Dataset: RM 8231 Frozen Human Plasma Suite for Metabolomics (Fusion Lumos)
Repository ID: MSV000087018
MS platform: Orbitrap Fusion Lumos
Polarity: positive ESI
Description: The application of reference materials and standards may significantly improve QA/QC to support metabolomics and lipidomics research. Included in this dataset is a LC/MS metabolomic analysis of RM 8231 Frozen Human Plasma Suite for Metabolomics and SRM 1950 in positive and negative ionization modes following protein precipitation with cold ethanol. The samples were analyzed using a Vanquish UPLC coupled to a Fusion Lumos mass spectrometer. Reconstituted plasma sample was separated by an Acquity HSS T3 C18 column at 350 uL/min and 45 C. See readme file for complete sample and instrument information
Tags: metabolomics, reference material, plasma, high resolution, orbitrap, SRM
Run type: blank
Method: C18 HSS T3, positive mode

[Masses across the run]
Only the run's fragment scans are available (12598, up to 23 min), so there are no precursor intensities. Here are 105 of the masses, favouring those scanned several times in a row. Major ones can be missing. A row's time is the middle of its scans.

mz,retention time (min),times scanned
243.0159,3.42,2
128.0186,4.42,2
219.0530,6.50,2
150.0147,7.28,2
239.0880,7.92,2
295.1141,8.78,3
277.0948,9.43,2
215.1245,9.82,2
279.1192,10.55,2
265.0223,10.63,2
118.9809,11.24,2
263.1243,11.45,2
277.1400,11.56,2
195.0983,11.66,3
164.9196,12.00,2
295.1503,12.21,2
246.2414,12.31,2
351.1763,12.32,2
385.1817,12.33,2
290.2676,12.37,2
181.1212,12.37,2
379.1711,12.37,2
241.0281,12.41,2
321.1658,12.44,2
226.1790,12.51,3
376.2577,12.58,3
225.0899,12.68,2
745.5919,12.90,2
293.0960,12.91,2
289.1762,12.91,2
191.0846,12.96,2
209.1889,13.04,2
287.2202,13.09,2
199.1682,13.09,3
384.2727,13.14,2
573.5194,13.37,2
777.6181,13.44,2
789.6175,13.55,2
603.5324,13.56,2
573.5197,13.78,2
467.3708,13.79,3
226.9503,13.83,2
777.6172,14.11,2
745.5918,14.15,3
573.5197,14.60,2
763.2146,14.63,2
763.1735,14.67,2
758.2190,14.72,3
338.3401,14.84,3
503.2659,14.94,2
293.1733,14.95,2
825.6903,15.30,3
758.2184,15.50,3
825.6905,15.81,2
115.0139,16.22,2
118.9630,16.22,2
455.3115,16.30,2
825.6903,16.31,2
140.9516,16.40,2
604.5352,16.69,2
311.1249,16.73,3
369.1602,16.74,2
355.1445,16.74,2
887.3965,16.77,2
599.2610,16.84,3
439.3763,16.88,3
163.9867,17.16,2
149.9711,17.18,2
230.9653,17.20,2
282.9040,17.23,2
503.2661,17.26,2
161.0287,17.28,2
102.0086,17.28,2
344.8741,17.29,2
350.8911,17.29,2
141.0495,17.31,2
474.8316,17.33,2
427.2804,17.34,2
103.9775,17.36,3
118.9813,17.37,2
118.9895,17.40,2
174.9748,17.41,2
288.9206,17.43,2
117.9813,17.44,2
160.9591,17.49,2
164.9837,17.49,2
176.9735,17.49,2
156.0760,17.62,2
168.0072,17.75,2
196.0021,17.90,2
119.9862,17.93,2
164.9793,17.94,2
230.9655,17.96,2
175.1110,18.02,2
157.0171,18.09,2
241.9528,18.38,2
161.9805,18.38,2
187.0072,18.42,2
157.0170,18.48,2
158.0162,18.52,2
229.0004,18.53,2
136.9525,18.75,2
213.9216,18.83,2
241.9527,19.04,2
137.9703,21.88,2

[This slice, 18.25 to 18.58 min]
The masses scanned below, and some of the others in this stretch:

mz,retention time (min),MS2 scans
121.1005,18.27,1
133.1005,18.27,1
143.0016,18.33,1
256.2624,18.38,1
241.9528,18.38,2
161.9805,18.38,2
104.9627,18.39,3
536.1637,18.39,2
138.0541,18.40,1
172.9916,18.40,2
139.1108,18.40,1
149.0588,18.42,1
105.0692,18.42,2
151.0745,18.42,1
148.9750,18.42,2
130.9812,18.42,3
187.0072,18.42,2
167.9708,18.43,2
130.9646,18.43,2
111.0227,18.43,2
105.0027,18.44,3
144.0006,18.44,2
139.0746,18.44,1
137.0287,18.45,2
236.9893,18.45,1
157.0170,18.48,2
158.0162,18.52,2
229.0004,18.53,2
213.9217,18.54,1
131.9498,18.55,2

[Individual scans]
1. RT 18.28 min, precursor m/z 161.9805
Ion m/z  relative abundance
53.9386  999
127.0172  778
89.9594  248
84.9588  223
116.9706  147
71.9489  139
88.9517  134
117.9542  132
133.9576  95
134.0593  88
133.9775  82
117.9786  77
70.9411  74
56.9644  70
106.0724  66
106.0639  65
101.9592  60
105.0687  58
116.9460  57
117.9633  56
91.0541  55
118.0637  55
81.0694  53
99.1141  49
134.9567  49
Likely inorganic or metal-containing ion.

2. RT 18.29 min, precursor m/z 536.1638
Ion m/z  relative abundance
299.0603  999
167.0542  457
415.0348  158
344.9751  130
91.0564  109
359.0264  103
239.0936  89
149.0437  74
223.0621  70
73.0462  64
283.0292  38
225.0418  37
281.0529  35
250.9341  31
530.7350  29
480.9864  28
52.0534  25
Likely siloxane background ion.

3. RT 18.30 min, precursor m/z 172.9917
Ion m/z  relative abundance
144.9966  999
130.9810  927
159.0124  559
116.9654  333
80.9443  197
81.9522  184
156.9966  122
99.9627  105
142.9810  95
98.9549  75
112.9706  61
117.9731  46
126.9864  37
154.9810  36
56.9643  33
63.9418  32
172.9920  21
Likely inorganic or metal-containing ion.

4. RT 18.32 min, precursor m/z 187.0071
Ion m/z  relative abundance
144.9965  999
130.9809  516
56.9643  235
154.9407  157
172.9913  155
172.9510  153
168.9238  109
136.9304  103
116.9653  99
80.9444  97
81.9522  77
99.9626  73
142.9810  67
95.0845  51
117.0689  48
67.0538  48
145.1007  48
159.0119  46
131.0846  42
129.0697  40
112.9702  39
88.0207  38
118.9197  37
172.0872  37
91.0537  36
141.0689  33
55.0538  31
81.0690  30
Mass differences fit C2H2O to 144.9965. No confident formula. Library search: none.

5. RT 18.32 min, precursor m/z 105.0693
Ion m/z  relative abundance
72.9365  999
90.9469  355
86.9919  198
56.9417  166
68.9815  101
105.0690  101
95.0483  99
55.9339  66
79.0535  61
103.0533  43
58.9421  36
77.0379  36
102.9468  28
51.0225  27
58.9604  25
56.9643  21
Best ion formula, uncertain: C8H9+. Some main peaks are unassigned, so the spectrum may be mixed.

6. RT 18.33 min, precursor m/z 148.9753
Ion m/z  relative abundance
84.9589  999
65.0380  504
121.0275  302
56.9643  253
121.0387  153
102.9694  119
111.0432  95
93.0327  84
Mass differences fit CH2O2 to 102.9694, CH2O2 + H2O to 84.9589. No confident formula. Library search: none.

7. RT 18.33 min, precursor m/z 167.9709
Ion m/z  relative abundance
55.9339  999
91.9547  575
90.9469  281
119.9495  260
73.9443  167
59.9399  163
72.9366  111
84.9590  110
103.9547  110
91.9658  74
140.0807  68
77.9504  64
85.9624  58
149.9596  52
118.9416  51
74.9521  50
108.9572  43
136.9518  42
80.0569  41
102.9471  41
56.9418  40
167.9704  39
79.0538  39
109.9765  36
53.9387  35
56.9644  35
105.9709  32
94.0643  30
Likely inorganic or metal-containing ion.

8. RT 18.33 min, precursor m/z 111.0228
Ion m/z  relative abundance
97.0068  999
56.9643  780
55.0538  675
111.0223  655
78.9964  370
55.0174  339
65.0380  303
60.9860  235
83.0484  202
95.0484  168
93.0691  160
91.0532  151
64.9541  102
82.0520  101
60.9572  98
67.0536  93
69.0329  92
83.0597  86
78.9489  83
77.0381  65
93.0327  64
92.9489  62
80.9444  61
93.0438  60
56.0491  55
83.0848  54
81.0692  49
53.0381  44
Mass differences fit CH4O to 78.9964. No confident formula. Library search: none.

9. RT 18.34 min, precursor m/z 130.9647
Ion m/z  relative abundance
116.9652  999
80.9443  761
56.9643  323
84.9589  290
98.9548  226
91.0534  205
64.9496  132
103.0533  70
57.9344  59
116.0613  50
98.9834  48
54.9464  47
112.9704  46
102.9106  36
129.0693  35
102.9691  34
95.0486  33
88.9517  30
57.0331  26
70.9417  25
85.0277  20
Mass differences fit CH2O2 to 84.9589, C2H2O3 to 56.9643. No confident formula. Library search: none.

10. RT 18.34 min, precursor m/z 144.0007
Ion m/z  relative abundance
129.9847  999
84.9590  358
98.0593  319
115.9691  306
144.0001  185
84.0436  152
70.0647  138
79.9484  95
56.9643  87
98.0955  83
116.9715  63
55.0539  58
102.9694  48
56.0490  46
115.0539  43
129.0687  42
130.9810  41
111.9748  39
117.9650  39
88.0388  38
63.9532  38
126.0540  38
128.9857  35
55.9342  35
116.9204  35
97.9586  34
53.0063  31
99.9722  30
Mass differences fit C2H4 to 115.9691. No confident formula. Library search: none.

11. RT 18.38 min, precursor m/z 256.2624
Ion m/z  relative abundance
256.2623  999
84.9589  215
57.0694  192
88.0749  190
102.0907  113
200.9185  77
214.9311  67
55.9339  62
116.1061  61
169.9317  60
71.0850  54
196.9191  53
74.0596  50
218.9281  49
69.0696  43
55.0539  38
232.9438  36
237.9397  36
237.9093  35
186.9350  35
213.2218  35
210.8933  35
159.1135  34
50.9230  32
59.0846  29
Composition C16H34NO+; not identified further. A better scan would help confirm this.

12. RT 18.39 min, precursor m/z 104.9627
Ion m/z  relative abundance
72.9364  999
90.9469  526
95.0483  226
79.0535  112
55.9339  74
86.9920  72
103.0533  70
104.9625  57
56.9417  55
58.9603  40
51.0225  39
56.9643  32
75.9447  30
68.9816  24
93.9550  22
Likely inorganic or metal-containing ion.

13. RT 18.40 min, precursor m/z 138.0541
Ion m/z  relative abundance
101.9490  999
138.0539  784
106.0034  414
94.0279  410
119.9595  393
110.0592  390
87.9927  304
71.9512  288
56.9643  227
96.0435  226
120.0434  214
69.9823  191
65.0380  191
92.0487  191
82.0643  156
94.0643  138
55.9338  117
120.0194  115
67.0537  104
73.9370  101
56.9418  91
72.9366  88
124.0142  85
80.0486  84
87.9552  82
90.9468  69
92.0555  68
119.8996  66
Composition C7H8NO2+; not identified further.
Peaks: 138.0539 precursor | 120.0434 C7H6NO+ (H2O lost) | 120.0194 C7H4O2+• | 110.0592 C6H8NO+ (CO lost) | 96.0435 C5H6NO+ (C2H2O lost) | 94.0643 C6H8N+ (CO2 lost) | 94.0279 C5H4NO+ (C2H4O lost) | 92.0487 C6H6N+ (CH2O2 lost) | 82.0643 C5H8N+ (C2O2 lost) | 80.0486 C5H6N+ (C2H2O2 lost) | 67.0537 C5H7+ (C2HNO2 lost) | 65.0380 C5H5+ (C2H3NO2 lost)

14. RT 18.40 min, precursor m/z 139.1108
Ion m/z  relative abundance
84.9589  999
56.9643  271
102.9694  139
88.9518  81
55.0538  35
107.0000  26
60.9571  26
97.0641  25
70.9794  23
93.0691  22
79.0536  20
Best ion formula, uncertain: C9H15O+. This spectrum alone may not be enough to confirm it. Some main peaks are unassigned, so the spectrum may be mixed.

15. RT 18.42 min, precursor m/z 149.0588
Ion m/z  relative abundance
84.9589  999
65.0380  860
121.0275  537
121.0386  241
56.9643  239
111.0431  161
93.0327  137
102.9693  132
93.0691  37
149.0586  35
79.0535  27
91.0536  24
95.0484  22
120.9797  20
Best ion formula, uncertain: C9H9O2+.
Peaks: 149.0586 precursor | 121.0275 C7H5O2+ (C2H4 lost) | 111.0431 C6H7O2+ (C3H2 lost) | 93.0327 C6H5O+ (C3H4O lost) | 65.0380 C5H5+ (C4H4O2 lost)
Ranked candidates for C9H10O3 [M+H-H2O]+: 4-ethoxybenzoic acid, CCOc1ccc(C(=O)O)cc1: 0.13 | Ethyl salicylate, CCOC(=O)c1ccccc1O: 0.05 | 2-Ethoxybenzoic acid, CCOc1ccccc1C(=O)O: 0.04 | other: 0.78

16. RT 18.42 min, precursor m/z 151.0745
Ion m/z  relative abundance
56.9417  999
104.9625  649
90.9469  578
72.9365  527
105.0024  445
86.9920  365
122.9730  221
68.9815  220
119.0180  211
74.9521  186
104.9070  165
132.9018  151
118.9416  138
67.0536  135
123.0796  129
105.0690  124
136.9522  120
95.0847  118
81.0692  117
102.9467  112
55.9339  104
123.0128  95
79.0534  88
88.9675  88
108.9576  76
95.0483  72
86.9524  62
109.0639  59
Best ion formula, uncertain: C9H11O2+. This spectrum alone may not be enough to confirm it. Some main peaks are unassigned, so the spectrum may be mixed.

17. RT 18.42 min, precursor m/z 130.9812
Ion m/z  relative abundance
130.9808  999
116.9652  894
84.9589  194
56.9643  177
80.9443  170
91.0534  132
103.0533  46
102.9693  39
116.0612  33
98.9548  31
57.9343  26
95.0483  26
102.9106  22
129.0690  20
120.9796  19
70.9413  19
No confident formula. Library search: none.

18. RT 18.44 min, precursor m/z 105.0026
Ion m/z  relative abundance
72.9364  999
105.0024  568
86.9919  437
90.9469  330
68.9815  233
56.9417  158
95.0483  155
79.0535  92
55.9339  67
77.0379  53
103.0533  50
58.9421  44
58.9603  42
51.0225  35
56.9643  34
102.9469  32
Mass differences fit H2O to 86.9919, 2 H2O to 68.9815. No confident formula. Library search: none.

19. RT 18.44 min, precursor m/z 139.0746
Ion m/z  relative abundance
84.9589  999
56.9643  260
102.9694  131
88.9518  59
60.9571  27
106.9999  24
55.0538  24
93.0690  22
Best ion formula, uncertain: C8H11O2+. Some main peaks are unassigned, so the spectrum may be mixed.

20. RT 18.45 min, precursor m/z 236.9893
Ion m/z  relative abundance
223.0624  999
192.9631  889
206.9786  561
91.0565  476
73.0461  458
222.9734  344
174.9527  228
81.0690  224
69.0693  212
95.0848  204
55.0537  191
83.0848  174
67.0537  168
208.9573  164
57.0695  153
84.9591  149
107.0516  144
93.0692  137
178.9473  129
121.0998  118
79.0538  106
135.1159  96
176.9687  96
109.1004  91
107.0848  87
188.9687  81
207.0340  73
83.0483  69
Mass differences fit C2H4 to 208.9573, CH2O to 206.9786. No confident formula. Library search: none.

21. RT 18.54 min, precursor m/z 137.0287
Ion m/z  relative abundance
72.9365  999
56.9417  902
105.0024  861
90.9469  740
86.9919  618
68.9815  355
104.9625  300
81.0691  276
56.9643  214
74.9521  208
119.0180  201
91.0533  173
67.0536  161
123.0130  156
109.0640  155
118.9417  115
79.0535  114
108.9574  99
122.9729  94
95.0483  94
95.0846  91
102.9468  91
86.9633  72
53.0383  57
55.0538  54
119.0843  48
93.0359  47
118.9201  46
Mass differences fit H2O to 119.0180, CH4O to 105.0024. Fragments with one fitting formula: 91.0533 C7H7+. No confident formula. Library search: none.

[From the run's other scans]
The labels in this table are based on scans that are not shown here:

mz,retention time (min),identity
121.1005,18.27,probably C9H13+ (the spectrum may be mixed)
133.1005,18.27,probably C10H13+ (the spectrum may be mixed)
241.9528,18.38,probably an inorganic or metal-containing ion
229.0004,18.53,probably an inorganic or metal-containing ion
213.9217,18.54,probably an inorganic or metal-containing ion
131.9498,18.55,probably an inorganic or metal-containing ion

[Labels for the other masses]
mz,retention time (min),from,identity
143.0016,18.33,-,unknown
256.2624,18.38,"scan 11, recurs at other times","probably C16H34NO+ (perhaps background, or a peak's tail)"
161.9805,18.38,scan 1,probably an inorganic or metal-containing ion
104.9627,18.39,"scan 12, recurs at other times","probably an inorganic or metal-containing ion (perhaps background, or a peak's tail)"
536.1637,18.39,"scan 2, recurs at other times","probably a siloxane background ion (perhaps background, or a peak's tail)"
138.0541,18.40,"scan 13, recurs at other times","C7H8NO2+ (perhaps background, or a peak's tail)"
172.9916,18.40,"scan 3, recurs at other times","probably an inorganic or metal-containing ion (perhaps background, or a peak's tail)"
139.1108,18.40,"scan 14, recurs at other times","tentatively C9H15O+ (the spectrum may be mixed) (perhaps background, or a peak's tail)"
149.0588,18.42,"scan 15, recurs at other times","tentatively C9H9O2+ (perhaps background, or a peak's tail)"
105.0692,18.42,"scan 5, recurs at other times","tentatively C8H9+ (the spectrum may be mixed) (perhaps background, or a peak's tail)"
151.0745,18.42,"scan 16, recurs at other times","tentatively C9H11O2+ (the spectrum may be mixed) (perhaps background, or a peak's tail)"
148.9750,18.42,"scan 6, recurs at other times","unknown (perhaps background, or a peak's tail)"
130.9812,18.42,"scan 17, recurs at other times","unknown (perhaps background, or a peak's tail)"
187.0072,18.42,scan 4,unknown
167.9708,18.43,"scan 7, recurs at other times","probably an inorganic or metal-containing ion (perhaps background, or a peak's tail)"
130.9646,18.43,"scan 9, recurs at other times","unknown (perhaps background, or a peak's tail)"
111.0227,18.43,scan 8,unknown
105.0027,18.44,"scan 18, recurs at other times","unknown (perhaps background, or a peak's tail)"
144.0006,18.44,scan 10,unknown
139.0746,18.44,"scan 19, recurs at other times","tentatively C8H11O2+ (the spectrum may be mixed) (perhaps background, or a peak's tail)"
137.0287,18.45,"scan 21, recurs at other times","unknown (perhaps background, or a peak's tail)"
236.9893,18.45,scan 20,unknown
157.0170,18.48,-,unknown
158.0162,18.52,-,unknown